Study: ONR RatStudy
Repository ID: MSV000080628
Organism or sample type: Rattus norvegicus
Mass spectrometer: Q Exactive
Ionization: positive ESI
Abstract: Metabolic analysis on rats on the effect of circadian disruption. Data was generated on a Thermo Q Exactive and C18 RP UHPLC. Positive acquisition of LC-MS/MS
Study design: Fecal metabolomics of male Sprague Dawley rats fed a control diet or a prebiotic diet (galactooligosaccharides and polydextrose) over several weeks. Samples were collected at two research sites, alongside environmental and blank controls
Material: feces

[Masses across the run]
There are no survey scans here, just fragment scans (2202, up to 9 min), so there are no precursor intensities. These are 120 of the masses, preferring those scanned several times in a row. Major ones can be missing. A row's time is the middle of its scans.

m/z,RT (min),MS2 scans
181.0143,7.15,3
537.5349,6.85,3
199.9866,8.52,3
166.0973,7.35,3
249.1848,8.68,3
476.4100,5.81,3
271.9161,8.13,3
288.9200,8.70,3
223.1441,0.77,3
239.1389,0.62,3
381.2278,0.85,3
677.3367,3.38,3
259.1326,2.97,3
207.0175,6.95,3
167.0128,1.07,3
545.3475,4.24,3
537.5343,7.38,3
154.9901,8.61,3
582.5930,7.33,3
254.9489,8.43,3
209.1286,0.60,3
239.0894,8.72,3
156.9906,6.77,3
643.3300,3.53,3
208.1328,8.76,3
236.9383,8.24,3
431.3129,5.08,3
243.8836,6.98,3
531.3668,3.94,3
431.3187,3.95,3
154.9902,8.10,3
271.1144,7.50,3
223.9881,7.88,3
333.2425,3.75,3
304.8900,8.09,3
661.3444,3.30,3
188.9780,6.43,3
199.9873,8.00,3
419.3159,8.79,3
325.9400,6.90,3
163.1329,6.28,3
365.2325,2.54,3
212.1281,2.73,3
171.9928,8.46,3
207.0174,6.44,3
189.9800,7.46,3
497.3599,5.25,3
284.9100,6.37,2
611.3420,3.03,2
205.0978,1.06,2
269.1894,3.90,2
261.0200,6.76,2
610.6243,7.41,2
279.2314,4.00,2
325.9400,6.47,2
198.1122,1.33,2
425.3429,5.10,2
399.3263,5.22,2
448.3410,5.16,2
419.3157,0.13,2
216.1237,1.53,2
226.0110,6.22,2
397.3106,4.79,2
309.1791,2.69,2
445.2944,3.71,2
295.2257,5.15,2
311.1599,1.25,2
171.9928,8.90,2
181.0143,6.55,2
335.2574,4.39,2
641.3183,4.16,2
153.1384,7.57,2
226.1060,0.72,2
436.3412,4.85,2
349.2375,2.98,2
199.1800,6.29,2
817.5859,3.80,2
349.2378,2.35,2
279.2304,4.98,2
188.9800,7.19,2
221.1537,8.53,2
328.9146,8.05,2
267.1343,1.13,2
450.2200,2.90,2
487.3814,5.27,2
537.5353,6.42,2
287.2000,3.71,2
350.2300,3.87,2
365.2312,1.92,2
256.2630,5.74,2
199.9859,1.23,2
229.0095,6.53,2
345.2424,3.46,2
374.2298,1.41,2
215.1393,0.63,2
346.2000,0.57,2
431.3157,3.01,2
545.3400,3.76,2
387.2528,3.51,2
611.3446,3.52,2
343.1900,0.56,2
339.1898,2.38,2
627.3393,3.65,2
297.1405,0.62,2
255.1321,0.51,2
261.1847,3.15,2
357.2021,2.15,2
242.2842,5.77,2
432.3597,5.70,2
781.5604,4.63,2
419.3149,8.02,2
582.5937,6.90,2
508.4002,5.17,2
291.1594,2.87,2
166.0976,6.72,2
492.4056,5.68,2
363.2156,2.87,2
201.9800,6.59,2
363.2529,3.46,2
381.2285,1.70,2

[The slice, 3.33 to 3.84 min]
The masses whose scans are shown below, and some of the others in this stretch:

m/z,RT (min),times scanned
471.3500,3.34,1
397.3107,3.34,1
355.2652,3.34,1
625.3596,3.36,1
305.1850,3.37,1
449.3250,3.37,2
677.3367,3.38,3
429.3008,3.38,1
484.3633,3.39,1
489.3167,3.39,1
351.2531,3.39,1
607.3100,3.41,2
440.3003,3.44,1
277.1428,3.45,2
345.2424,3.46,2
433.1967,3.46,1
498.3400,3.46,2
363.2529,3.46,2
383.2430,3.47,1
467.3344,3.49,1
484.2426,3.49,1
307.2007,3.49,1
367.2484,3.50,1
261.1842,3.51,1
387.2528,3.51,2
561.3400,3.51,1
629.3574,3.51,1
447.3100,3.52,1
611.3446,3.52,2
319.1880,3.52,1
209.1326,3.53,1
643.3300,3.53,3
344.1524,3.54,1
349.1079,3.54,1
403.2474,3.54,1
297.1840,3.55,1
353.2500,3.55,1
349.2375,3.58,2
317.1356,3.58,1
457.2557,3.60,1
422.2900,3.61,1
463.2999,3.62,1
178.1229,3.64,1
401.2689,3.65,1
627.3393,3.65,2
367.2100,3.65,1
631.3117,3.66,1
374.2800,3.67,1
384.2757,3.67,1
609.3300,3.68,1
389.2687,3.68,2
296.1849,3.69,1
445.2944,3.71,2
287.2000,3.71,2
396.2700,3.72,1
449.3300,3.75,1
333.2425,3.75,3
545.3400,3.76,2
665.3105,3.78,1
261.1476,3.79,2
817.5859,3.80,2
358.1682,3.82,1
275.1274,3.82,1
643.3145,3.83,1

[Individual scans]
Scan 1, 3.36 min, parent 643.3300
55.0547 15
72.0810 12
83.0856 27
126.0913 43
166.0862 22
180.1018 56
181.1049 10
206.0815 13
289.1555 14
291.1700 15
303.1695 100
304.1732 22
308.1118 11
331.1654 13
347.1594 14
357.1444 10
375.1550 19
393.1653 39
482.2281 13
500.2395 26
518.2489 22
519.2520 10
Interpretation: Ion formula probably C33H47N4O9+. This scan alone may not settle the call.
Assigned peaks:
- 518.2489: C26H36N3O8+
- 500.2395: C26H34N3O7+
- 482.2281: C26H32N3O6+
- 393.1653: C19H25N2O7+
- 375.1550: C19H23N2O6+
- 357.1444: C19H21N2O5+
- 347.1594: C18H23N2O5+
- 331.1654: C18H23N2O4+
- 308.1118: C15H18NO6+
- 303.1695: C17H23N2O3+
- 291.1700: C16H23N2O3+
- 289.1555: C16H21N2O3+
- 206.0815: C11H12NO3+
- 180.1018: C10H14NO2+
- 166.0862: C9H12NO2+
- 126.0913: C7H12NO+
- 83.0856: C6H11+
- 72.0810: C4H10N+
- 55.0547: C4H7+

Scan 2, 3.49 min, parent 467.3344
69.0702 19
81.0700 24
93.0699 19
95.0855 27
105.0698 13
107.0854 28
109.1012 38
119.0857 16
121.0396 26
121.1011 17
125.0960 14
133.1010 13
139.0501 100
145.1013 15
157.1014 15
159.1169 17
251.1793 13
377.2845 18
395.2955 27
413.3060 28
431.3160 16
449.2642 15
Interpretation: Ion formula probably C27H47O6+.
Assigned peaks:
- 431.3160: C27H43O4+ (2 H2O lost)
- 413.3060: C27H41O3+ (3 H2O lost)
- 395.2955: C27H39O2+
- 377.2845: C27H37O+
- 251.1793: C19H23+
- 159.1169: C12H15+
- 157.1014: C12H13+
- 145.1013: C11H13+
- 133.1010: C10H13+
- 125.0960: C8H13O+
- 121.1011: C9H13+
- 119.0857: C9H11+
- 109.1012: C8H13+
- 107.0854: C8H11+
- 105.0698: C8H9+
- 95.0855: C7H11+
- 93.0699: C7H9+
- 81.0700: C6H9+
- 69.0702: C5H9+

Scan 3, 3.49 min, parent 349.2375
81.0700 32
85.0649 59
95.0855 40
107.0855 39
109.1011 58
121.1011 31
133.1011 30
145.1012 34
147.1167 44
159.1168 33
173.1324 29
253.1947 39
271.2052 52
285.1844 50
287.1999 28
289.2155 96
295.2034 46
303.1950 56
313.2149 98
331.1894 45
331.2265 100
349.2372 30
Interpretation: Ion C21H33O4+, likely [M+H]+ of C21H32O4; structure open. Likely class: Steroids and steroid derivatives.
Candidates for C21H32O4 [M+H]+, with the chance of each:
- CC(=O)C1(O)CCC2C3CCC4CC(O)CCC4(C)C3C(=O)CC21C, p=35%
- CC(=O)C1CCC2C3CCC4CC(O)C(O)CC4(C)C3C(=O)CC12C, p=9%
- Alfadolone, CC12CC(=O)C3C(CCC4CC(O)CCC43C)C1CCC2C(=O)CO, p=8%
- CC(=O)C1CCC2C3CCC4CC(=O)C(O)(O)CC4(C)C3CCC12C, p=4%
- CC(=O)C1CCC2C3CCC4CC5(O)CCC4(C)C3(O5)C(O)CC12C, p=3%
- something else, p=41%
Assigned peaks:
- 349.2372: C21H33O4+ (precursor)
- 331.2265: C21H31O3+ (H2O lost)
- 313.2149: C21H29O2+ (2 H2O lost)
- 303.1950: C19H27O3+ (C2H6O lost)
- 289.2155: C19H29O2+ (C2H4O2 lost)
- 287.1999: C19H27O2+ (C2H6O2 lost)
- 285.1844: C19H25O2+
- 271.2052: C19H27O+ (C2H6O3 lost)
- 253.1947: C19H25+
- 173.1324: C13H17+
- 159.1168: C12H15+
- 147.1167: C11H15+
- 145.1012: C11H13+
- 133.1011: C10H13+
- 121.1011: C9H13+
- 109.1011: C8H13+
- 107.0855: C8H11+
- 95.0855: C7H11+
- 85.0649: C5H9O+
- 81.0700: C6H9+

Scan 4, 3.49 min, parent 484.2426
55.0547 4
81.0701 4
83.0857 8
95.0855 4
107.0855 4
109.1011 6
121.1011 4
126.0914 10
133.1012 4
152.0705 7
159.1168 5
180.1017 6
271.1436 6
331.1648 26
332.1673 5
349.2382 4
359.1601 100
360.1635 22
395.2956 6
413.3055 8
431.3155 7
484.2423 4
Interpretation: Ion formula C26H34N3O6+; adduct and structure open. Likely class: Tetrapyrroles and derivatives.
Assigned peaks:
- 484.2423: C26H34N3O6+ (precursor)
- 359.1601: C19H23N2O5+
- 331.1648: C18H23N2O4+
- 271.1436: C16H19N2O2+
- 180.1017: C10H14NO2+
- 159.1168: C12H15+
- 152.0705: C8H10NO2+
- 126.0914: C7H12NO+
- 109.1011: C8H13+
- 107.0855: C8H11+
- 95.0855: C7H11+
- 83.0857: C6H11+
- 81.0701: C6H9+
- 55.0547: C4H7+

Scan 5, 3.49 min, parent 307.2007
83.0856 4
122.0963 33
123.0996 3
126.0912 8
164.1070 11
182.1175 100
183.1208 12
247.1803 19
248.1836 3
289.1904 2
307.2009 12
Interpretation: Ion formula probably C17H27N2O3+.
Assigned peaks:
- 307.2009: C17H27N2O3+ (precursor)
- 247.1803: C15H23N2O+ (C2H4O2 lost)
- 182.1175: C10H16NO2+
- 164.1070: C10H14NO+
- 126.0912: C7H12NO+
- 122.0963: C8H12N+
- 83.0856: C6H11+

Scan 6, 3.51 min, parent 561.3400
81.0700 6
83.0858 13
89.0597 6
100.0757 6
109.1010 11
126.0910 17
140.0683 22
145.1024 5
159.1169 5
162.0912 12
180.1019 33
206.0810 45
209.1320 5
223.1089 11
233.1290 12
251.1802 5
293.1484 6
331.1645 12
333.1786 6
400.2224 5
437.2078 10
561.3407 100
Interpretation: Ion formula probably C32H49O8+. This scan alone may not settle the call. Much of the strong signal is not assigned to this ion.

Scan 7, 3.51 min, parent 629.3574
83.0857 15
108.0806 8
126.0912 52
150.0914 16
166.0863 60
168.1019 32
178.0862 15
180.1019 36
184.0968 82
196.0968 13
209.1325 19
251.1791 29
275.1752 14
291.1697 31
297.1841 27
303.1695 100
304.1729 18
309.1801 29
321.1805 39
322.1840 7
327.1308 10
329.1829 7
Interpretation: Ion formula probably C33H49N4O8+.
Assigned peaks:
- 329.1829: C14H25N4O5+
- 327.1308: C13H19N4O6+
- 321.1805: C17H25N2O4+
- 309.1801: C16H25N2O4+
- 303.1695: C17H23N2O3+
- 297.1841: C20H25O2+
- 291.1697: C16H23N2O3+
- 275.1752: C16H23N2O2+
- 251.1791: C19H23+
- 209.1325: C16H17+
- 196.0968: C10H14NO3+
- 184.0968: C9H14NO3+
- 180.1019: C10H14NO2+
- 178.0862: C10H12NO2+
- 168.1019: C9H14NO2+
- 166.0863: C9H12NO2+
- 150.0914: C9H12NO+
- 126.0912: C7H12NO+
- 108.0806: C7H10N+
- 83.0857: C6H11+

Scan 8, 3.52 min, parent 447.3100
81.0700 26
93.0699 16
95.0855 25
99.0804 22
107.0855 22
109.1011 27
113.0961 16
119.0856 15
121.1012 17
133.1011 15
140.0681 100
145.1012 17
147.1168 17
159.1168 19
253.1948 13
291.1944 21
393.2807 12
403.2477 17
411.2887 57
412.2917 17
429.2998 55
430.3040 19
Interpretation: Ion formula C27H43O5+; adduct and structure open. Likely class: Steroids and steroid derivatives.
Assigned peaks:
- 429.2998: C27H41O4+ (H2O lost)
- 411.2887: C27H39O3+ (2 H2O lost)
- 403.2477: C24H35O5+ (C3H8 lost)
- 393.2807: C27H37O2+ (3 H2O lost)
- 291.1944: C18H27O3+
- 253.1948: C19H25+
- 159.1168: C12H15+
- 147.1168: C11H15+
- 145.1012: C11H13+
- 133.1011: C10H13+
- 121.1012: C9H13+
- 119.0856: C9H11+
- 113.0961: C7H13O+
- 109.1011: C8H13+
- 107.0855: C8H11+
- 99.0804: C6H11O+
- 95.0855: C7H11+
- 93.0699: C7H9+
- 81.0700: C6H9+

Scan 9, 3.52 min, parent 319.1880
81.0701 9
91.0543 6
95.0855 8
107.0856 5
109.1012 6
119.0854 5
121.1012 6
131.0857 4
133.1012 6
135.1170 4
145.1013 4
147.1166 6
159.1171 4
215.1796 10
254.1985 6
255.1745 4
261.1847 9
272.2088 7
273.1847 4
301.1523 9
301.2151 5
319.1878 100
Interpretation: Ion C17H28NaO4+, likely [M+Na]+ of C17H28O4; structure open.
Assigned peaks:
- 319.1878: C17H28NaO4+ (precursor)
- 261.1847: C17H25O2+
- 215.1796: C16H23+
- 159.1171: C12H15+
- 147.1166: C11H15+
- 145.1013: C11H13+
- 135.1170: C10H15+
- 133.1012: C10H13+
- 131.0857: C10H11+
- 121.1012: C9H13+
- 119.0854: C9H11+
- 109.1012: C8H13+
- 107.0856: C8H11+
- 95.0855: C7H11+
- 91.0543: C7H7+
- 81.0701: C6H9+

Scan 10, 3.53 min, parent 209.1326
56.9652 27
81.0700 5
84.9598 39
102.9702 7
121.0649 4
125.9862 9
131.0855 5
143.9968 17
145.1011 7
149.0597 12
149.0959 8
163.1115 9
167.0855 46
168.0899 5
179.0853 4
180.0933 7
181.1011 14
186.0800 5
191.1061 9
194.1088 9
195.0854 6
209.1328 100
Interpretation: Likely calcium adduct ion: CaC10H21N2+.

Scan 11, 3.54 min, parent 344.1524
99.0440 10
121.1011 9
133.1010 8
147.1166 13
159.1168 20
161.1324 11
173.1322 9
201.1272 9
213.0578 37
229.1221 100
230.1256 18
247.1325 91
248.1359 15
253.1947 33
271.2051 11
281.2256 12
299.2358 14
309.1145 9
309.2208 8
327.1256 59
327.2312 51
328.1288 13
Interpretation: Ion C16H26NO5S+, likely [M+NH4]+ of C16H22O5S; structure open.
Assigned peaks:
- 327.1256: C16H23O5S+ (NH3 lost)
- 309.1145: C16H21O4S+ (H2O + NH3 lost)
- 247.1325: C15H19O3+
- 229.1221: C15H17O2+
- 213.0578: C10H13O3S+
- 201.1272: C14H17O+
- 173.1322: C13H17+
- 161.1324: C12H17+
- 159.1168: C12H15+
- 147.1166: C11H15+
- 133.1010: C10H13+
- 121.1011: C9H13+
- 99.0440: C5H7O2+

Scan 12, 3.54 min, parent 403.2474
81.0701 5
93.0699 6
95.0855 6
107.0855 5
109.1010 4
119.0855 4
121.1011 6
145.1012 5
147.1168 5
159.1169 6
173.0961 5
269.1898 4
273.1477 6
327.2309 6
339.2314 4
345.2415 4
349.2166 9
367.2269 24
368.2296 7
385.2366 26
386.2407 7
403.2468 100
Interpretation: Ion formula C24H35O5+; adduct and structure open.
Assigned peaks:
- 403.2468: C24H35O5+ (precursor)
- 385.2366: C24H33O4+ (H2O lost)
- 367.2269: C24H31O3+ (2 H2O lost)
- 349.2166: C24H29O2+ (3 H2O lost)
- 345.2415: C22H33O3+ (C2H2O2 lost)
- 339.2314: C23H31O2+ (CH2O2 + H2O lost)
- 327.2309: C22H31O2+ (C2H4O3 lost)
- 273.1477: C17H21O3+
- 269.1898: C19H25O+
- 173.0961: C12H13O+
- 159.1169: C12H15+
- 147.1168: C11H15+
- 145.1012: C11H13+
- 121.1011: C9H13+
- 119.0855: C9H11+
- 109.1010: C8H13+
- 107.0855: C8H11+
- 95.0855: C7H11+
- 93.0699: C7H9+
- 81.0701: C6H9+

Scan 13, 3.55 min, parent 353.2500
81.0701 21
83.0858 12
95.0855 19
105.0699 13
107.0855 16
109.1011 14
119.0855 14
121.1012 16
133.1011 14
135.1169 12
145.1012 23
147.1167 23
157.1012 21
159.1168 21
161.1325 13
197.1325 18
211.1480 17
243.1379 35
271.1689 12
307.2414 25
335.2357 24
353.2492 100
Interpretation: Ion formula C24H33O2+; adduct and structure open. Likely class: Steroids and steroid derivatives.
Assigned peaks:
- 353.2492: C24H33O2+ (precursor)
- 335.2357: C24H31O+ (H2O lost)
- 307.2414: C23H31+ (CH2O2 lost)
- 271.1689: C18H23O2+ (C6H10 lost)
- 243.1379: C16H19O2+
- 211.1480: C16H19+
- 197.1325: C15H17+
- 161.1325: C12H17+
- 159.1168: C12H15+
- 157.1012: C12H13+
- 147.1167: C11H15+
- 145.1012: C11H13+
- 135.1169: C10H15+
- 133.1011: C10H13+
- 121.1012: C9H13+
- 119.0855: C9H11+
- 109.1011: C8H13+
- 107.0855: C8H11+
- 105.0699: C8H9+
- 95.0855: C7H11+
- 83.0858: C6H11+
- 81.0701: C6H9+

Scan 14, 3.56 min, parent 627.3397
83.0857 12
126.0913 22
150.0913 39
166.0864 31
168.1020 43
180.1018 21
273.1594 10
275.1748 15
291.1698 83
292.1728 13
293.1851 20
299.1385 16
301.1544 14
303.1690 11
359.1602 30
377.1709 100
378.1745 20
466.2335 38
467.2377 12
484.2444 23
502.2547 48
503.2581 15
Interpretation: Ion C33H47N4O8+, likely [M+H]+ of C33H46N4O8; structure open. Likely class: Tetrapyrroles and derivatives.
Assigned peaks:
- 502.2547: C26H36N3O7+
- 484.2444: C26H34N3O6+
- 466.2335: C26H32N3O5+
- 377.1709: C19H25N2O6+
- 359.1602: C19H23N2O5+
- 303.1690: C17H23N2O3+
- 301.1544: C17H21N2O3+
- 299.1385: C17H19N2O3+
- 293.1851: C16H25N2O3+
- 291.1698: C16H23N2O3+
- 275.1748: C16H23N2O2+
- 273.1594: C16H21N2O2+
- 180.1018: C10H14NO2+
- 168.1020: C9H14NO2+
- 166.0864: C9H12NO2+
- 150.0913: C9H12NO+
- 126.0913: C7H12NO+
- 83.0857: C6H11+

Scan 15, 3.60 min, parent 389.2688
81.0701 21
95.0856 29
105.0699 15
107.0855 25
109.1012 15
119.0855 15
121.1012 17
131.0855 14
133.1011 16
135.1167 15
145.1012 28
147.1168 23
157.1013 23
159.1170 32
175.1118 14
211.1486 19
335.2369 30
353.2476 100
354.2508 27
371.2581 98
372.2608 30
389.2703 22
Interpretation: Ion formula C24H37O4+; adduct and structure open. Likely class: Steroids and steroid derivatives.
Assigned peaks:
- 389.2703: C24H37O4+ (precursor)
- 371.2581: C24H35O3+ (H2O lost)
- 353.2476: C24H33O2+ (2 H2O lost)
- 335.2369: C24H31O+ (3 H2O lost)
- 211.1486: C16H19+
- 175.1118: C12H15O+
- 159.1170: C12H15+
- 157.1013: C12H13+
- 147.1168: C11H15+
- 145.1012: C11H13+
- 135.1167: C10H15+
- 133.1011: C10H13+
- 131.0855: C10H11+
- 121.1012: C9H13+
- 119.0855: C9H11+
- 109.1012: C8H13+
- 107.0855: C8H11+
- 105.0699: C8H9+
- 95.0856: C7H11+
- 81.0701: C6H9+

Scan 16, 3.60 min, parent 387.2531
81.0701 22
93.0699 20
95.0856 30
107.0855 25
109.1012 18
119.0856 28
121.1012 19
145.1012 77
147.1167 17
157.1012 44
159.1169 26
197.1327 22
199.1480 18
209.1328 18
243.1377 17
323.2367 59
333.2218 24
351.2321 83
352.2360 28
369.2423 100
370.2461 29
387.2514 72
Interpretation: Ion formula C24H35O4+; adduct and structure open. Likely class: Steroids and steroid derivatives.
Assigned peaks:
- 387.2514: C24H35O4+ (precursor)
- 369.2423: C24H33O3+ (H2O lost)
- 351.2321: C24H31O2+ (2 H2O lost)
- 333.2218: C24H29O+ (3 H2O lost)
- 323.2367: C23H31O+ (CH2O2 + H2O lost)
- 243.1377: C16H19O2+
- 209.1328: C16H17+
- 199.1480: C15H19+
- 197.1327: C15H17+
- 159.1169: C12H15+
- 157.1012: C12H13+
- 147.1167: C11H15+
- 145.1012: C11H13+
- 121.1012: C9H13+
- 119.0856: C9H11+
- 109.1012: C8H13+
- 107.0855: C8H11+
- 95.0856: C7H11+
- 93.0699: C7H9+
- 81.0701: C6H9+

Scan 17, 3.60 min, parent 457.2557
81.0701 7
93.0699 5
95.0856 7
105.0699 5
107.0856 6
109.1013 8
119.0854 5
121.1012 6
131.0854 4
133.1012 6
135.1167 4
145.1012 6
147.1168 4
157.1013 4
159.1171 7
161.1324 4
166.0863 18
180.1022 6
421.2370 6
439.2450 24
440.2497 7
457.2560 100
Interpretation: Ion C25H38NaO6+, likely [M+Na]+ of C25H38O6; structure open. Likely class: Prenol lipids.
Assigned peaks:
- 457.2560: C25H38NaO6+ (precursor)
- 439.2450: C25H36NaO5+ (H2O lost)
- 161.1324: C12H17+
- 159.1171: C12H15+
- 157.1013: C12H13+
- 147.1168: C11H15+
- 145.1012: C11H13+
- 135.1167: C10H15+
- 133.1012: C10H13+
- 131.0854: C10H11+
- 121.1012: C9H13+
- 119.0854: C9H11+
- 109.1013: C8H13+
- 107.0856: C8H11+
- 105.0699: C8H9+
- 95.0856: C7H11+
- 93.0699: C7H9+
- 81.0701: C6H9+

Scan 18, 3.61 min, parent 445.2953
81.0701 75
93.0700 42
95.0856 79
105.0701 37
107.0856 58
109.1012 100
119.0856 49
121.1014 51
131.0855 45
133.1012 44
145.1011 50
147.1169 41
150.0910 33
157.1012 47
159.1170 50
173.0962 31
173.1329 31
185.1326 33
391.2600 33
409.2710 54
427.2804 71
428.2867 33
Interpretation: Ion formula C27H41O5+; adduct and structure open.
Assigned peaks:
- 185.1326: C14H17+
- 173.1329: C13H17+
- 173.0962: C12H13O+
- 159.1170: C12H15+
- 157.1012: C12H13+
- 147.1169: C11H15+
- 145.1011: C11H13+
- 133.1012: C10H13+
- 131.0855: C10H11+
- 121.1014: C9H13+
- 119.0856: C9H11+
- 109.1012: C8H13+
- 107.0856: C8H11+
- 105.0701: C8H9+
- 95.0856: C7H11+
- 93.0700: C7H9+
- 81.0701: C6H9+

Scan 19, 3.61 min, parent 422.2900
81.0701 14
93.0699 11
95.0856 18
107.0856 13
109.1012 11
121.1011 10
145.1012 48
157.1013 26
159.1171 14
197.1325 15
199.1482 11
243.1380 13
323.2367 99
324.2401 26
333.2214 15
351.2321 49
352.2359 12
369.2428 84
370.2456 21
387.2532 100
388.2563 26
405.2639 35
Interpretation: Tentatively 3a-7,12-diketo-cholanic-acid, CC(CCC(=O)O)C1CCC2C3C(=O)CC4CC(O)CCC4(C)C3CC(=O)C12C or a related isomer (C24H36O5, [M+NH4]+). Likely class: Steroids and steroid derivatives.
Candidates for C24H36O5 [M+NH4]+, with the chance of each:
- 3a-7,12-diketo-cholanic-acid, CC(CCC(=O)O)C1CCC2C3C(=O)CC4CC(O)CCC4(C)C3CC(=O)C12C, p=34%
- 3alpha-Hydroxy-1,7-dioxo-5beta-cholan-24-oic Acid, CC(CCC(=O)O)C1CCC2C3C(=O)CC4CC(O)CC(=O)C4(C)C3CCC12C, p=5%
- CC(CCC(=O)O)C1CCC2C3CC(=O)C4CC(=O)CCC4(C)C3CC(O)C12C, p=3%
- something else, p=58%
Assigned peaks:
- 405.2639: C24H37O5+ (NH3 lost)
- 387.2532: C24H35O4+ (H2O + NH3 lost)
- 369.2428: C24H33O3+ (2 H2O + NH3 lost)
- 351.2321: C24H31O2+
- 333.2214: C24H29O+
- 323.2367: C23H31O+
- 199.1482: C15H19+
- 197.1325: C15H17+
- 159.1171: C12H15+
- 157.1013: C12H13+
- 145.1012: C11H13+
- 121.1011: C9H13+
- 109.1012: C8H13+
- 107.0856: C8H11+
- 95.0856: C7H11+
- 93.0699: C7H9+
- 81.0701: C6H9+

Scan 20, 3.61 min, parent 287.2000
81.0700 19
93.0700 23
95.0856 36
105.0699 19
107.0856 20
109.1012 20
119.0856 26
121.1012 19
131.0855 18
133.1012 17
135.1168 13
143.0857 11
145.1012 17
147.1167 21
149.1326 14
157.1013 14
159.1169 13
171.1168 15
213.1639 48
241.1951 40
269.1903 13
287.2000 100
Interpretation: Ion formula C19H27O2+; adduct and structure open. Possibly formed in the source.
Assigned peaks:
- 287.2000: C19H27O2+ (precursor)
- 269.1903: C19H25O+ (H2O lost)
- 241.1951: C18H25+ (CH2O2 lost)
- 213.1639: C16H21+ (C3H6O2 lost)
- 171.1168: C13H15+
- 159.1169: C12H15+
- 157.1013: C12H13+
- 149.1326: C11H17+
- 147.1167: C11H15+
- 145.1012: C11H13+
- 143.0857: C11H11+
- 135.1168: C10H15+
- 133.1012: C10H13+
- 131.0855: C10H11+
- 121.1012: C9H13+
- 119.0856: C9H11+
- 109.1012: C8H13+
- 107.0856: C8H11+
- 105.0699: C8H9+
- 95.0856: C7H11+
- 93.0700: C7H9+
- 81.0700: C6H9+

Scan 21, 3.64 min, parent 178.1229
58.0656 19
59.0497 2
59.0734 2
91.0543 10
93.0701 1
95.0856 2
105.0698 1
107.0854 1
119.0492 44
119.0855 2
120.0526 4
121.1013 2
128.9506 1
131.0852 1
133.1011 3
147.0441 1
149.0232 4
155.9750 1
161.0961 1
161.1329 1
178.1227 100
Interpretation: Ion formula C11H16NO+; adduct and structure open.
Candidates for C11H16NO [M]+, with the chance of each:
- (3-formylphenyl)methyl-trimethylazanium, C[N+](C)(C)Cc1cccc(C=O)c1, p=31%
- (2-formylphenyl)methyl-trimethylazanium, C[N+](C)(C)Cc1ccccc1C=O, p=27%
- trimethyl(phenacyl)azanium, C[N+](C)(C)CC(=O)c1ccccc1, p=16%
- (4-formylphenyl)methyl-trimethylazanium, C[N+](C)(C)Cc1ccc(C=O)cc1, p=4%
- something else, p=22%
Assigned peaks:
- 178.1227: C11H16NO+ (precursor)
- 133.1011: C10H13+ (CH3NO lost)
- 119.0855: C9H11+ (C2H5NO lost)
- 119.0492: C8H7O+ (C3H9N lost)
- 91.0543: C7H7+ (C4H9NO lost)
- 59.0497: C3H7O+
- 58.0656: C3H8N+

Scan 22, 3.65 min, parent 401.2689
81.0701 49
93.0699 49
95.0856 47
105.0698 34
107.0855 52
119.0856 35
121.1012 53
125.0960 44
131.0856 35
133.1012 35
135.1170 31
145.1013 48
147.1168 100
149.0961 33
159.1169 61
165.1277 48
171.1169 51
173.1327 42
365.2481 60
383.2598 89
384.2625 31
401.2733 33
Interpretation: Ion C25H37O4+, likely [M+H]+ of C25H36O4; structure open.
Assigned peaks:
- 401.2733: C25H37O4+ (precursor)
- 383.2598: C25H35O3+ (H2O lost)
- 365.2481: C25H33O2+ (2 H2O lost)
- 173.1327: C13H17+
- 171.1169: C13H15+
- 165.1277: C11H17O+
- 159.1169: C12H15+
- 149.0961: C10H13O+
- 147.1168: C11H15+
- 145.1013: C11H13+
- 135.1170: C10H15+
- 133.1012: C10H13+
- 131.0856: C10H11+
- 125.0960: C8H13O+
- 121.1012: C9H13+
- 119.0856: C9H11+
- 107.0855: C8H11+
- 105.0698: C8H9+
- 95.0856: C7H11+
- 93.0699: C7H9+
- 81.0701: C6H9+

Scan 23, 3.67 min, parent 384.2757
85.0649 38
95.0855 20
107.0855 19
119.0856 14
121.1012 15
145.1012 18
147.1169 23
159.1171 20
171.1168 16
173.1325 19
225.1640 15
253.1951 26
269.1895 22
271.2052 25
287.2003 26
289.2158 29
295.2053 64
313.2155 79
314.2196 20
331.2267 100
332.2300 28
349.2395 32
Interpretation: Ion C21H38NO5+, likely [M+NH4]+ of C21H34O5; structure open. Likely class: Steroids and steroid derivatives.
Assigned peaks:
- 331.2267: C21H31O3+ (2 H2O + NH3 lost)
- 313.2155: C21H29O2+
- 295.2053: C21H27O+
- 289.2158: C19H29O2+
- 287.2003: C19H27O2+
- 271.2052: C19H27O+
- 269.1895: C19H25O+
- 253.1951: C19H25+
- 173.1325: C13H17+
- 171.1168: C13H15+
- 159.1171: C12H15+
- 147.1169: C11H15+
- 145.1012: C11H13+
- 121.1012: C9H13+
- 119.0856: C9H11+
- 107.0855: C8H11+
- 95.0855: C7H11+
- 85.0649: C5H9O+

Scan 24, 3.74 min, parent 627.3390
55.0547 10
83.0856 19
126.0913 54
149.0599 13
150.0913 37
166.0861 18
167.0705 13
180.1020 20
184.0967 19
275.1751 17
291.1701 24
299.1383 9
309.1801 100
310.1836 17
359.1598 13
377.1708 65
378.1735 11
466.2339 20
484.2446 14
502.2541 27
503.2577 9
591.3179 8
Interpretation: Ion C33H47N4O8+, likely [M+H]+ of C33H46N4O8; structure open. Likely class: Tetrapyrroles and derivatives.
Assigned peaks:
- 591.3179: C33H43N4O6+ (2 H2O lost)
- 502.2541: C26H36N3O7+
- 484.2446: C26H34N3O6+
- 466.2339: C26H32N3O5+
- 377.1708: C19H25N2O6+
- 359.1598: C19H23N2O5+
- 309.1801: C16H25N2O4+
- 299.1383: C17H19N2O3+
- 291.1701: C16H23N2O3+
- 275.1751: C16H23N2O2+
- 184.0967: C9H14NO3+
- 180.1020: C10H14NO2+
- 167.0705: C9H11O3+
- 166.0861: C9H12NO2+
- 150.0913: C9H12NO+
- 149.0599: C9H9O2+
- 126.0913: C7H12NO+
- 83.0856: C6H11+
- 55.0547: C4H7+

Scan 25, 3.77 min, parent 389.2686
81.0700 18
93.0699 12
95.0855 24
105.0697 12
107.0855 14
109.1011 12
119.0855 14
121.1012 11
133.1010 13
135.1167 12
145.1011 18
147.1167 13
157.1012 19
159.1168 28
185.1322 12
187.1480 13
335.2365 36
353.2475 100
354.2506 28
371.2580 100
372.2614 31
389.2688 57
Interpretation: Ion formula C24H37O4+; adduct and structure open. Likely class: Steroids and steroid derivatives.
Assigned peaks:
- 389.2688: C24H37O4+ (precursor)
- 371.2580: C24H35O3+ (H2O lost)
- 353.2475: C24H33O2+ (2 H2O lost)
- 335.2365: C24H31O+ (3 H2O lost)
- 187.1480: C14H19+
- 185.1322: C14H17+
- 159.1168: C12H15+
- 157.1012: C12H13+
- 147.1167: C11H15+
- 145.1011: C11H13+
- 135.1167: C10H15+
- 133.1010: C10H13+
- 121.1012: C9H13+
- 119.0855: C9H11+
- 109.1011: C8H13+
- 107.0855: C8H11+
- 105.0697: C8H9+
- 95.0855: C7H11+
- 93.0699: C7H9+
- 81.0700: C6H9+

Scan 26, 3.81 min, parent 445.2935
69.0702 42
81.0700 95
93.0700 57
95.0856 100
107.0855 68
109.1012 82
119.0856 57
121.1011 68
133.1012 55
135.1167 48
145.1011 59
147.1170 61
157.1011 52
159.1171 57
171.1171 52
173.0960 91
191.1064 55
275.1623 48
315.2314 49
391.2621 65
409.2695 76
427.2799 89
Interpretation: Ion formula C27H41O5+; adduct and structure open.
Assigned peaks:
- 391.2621: C27H35O2+ (3 H2O lost)
- 315.2314: C21H31O2+
- 191.1064: C12H15O2+
- 173.0960: C12H13O+
- 171.1171: C13H15+
- 159.1171: C12H15+
- 157.1011: C12H13+
- 147.1170: C11H15+
- 145.1011: C11H13+
- 135.1167: C10H15+
- 133.1012: C10H13+
- 121.1011: C9H13+
- 119.0856: C9H11+
- 109.1012: C8H13+
- 107.0855: C8H11+
- 95.0856: C7H11+
- 93.0700: C7H9+
- 81.0700: C6H9+
- 69.0702: C5H9+

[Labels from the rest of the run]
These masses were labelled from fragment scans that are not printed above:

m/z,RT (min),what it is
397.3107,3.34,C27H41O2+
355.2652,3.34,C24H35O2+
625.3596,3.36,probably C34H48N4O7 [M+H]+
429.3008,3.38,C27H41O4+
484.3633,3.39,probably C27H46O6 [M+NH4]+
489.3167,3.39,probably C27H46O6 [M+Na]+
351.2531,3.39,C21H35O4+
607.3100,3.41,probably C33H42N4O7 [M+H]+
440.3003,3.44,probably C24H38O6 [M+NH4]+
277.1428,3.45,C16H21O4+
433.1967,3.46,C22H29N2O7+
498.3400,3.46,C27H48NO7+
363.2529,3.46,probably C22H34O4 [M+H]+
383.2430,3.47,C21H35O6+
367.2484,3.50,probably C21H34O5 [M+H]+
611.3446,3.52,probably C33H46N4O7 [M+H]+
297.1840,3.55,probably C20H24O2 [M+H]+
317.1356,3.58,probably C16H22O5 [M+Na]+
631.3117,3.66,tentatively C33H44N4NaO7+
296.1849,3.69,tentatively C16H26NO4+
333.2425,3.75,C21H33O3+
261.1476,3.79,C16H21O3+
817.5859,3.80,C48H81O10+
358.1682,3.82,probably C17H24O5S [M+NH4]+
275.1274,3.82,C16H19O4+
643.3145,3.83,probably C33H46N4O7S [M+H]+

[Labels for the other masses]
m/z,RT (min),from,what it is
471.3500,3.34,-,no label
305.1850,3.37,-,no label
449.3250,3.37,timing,probably [M+H-H2O]+ of the molecule that gives 484.3633 (C27H46O6)
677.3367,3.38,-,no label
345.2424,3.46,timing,probably [M+H-H2O]+ of the molecule that gives 363.2529 (C22H34O4)
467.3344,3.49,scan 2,tentatively C27H47O6+
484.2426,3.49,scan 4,C26H34N3O6+
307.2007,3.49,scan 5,tentatively C17H27N2O3+
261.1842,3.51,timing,probably [M+H-2H2O]+ of the molecule that gives 319.1880 (C17H28O4)
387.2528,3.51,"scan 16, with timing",probably [M+H-2H2O]+ of the molecule that gives 440.3003 (C24H38O6)
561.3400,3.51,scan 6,tentatively C32H49O8+ (the spectrum may be mixed)
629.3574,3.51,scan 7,tentatively C33H49N4O8+
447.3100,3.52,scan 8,C27H43O5+
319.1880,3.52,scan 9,probably C17H28O4 [M+Na]+
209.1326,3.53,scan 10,probably a calcium adduct ion
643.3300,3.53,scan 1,tentatively C33H47N4O9+
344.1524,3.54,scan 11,probably C16H22O5S [M+NH4]+
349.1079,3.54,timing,probably [M+Na]+ of the molecule that gives 344.1524 (C16H22O5S)
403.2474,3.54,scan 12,C24H35O5+
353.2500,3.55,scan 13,C24H33O2+
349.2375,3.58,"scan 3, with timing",probably [M+H-H2O]+ of the molecule that gives 367.2484 (C21H34O5)
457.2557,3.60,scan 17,probably C25H38O6 [M+Na]+
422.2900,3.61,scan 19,"tentatively 3a-7,12-diketo-cholanic-acid or an isomer, C24H36O5 [M+NH4]+"
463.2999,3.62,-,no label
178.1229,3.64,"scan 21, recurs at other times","C11H16NO+ (perhaps background, or a peak's tail)"
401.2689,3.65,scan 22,probably C25H36O4 [M+H]+
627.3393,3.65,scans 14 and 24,probably C33H46N4O8 [M+H]+
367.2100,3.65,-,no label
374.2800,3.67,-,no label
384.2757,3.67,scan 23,probably C21H34O5 [M+NH4]+
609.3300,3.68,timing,probably [M+H-H2O]+ of the molecule that gives 627.3393 (C33H46N4O8)
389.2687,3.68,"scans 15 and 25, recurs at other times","C24H37O4+ (perhaps background, or a peak's tail)"
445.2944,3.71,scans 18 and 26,C27H41O5+
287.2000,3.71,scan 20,C19H27O2+
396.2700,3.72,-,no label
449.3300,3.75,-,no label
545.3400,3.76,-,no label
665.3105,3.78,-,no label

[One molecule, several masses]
- At 3.39 min, 2 masses probably come from one molecule, C27H46O6: 484.3633 [M+NH4]+ and 449.3250 [M+H-H2O]+.
- At 3.44 min, 2 masses probably come from one molecule, C24H38O6: 440.3003 [M+NH4]+ and 387.2528 [M+H-2H2O]+.
- At 3.46 min, 2 masses probably come from one molecule, C22H34O4: 363.2529 [M+H]+ and 345.2424 [M+H-H2O]+.
- At 3.50 min, 2 masses probably come from one molecule, C21H34O5: 367.2484 [M+H]+ and 349.2375 [M+H-H2O]+.
- At 3.52 min, 2 masses probably come from one molecule, C17H28O4: 319.1880 [M+Na]+ and 261.1842 [M+H-2H2O]+.
- At 3.54 min, 2 masses probably come from one molecule, C16H22O5S: 344.1524 [M+NH4]+ and 349.1079 [M+Na]+.
- At 3.65 min, 2 masses probably come from one molecule, C33H46N4O8: 627.3393 [M+H]+ and 609.3300 [M+H-H2O]+.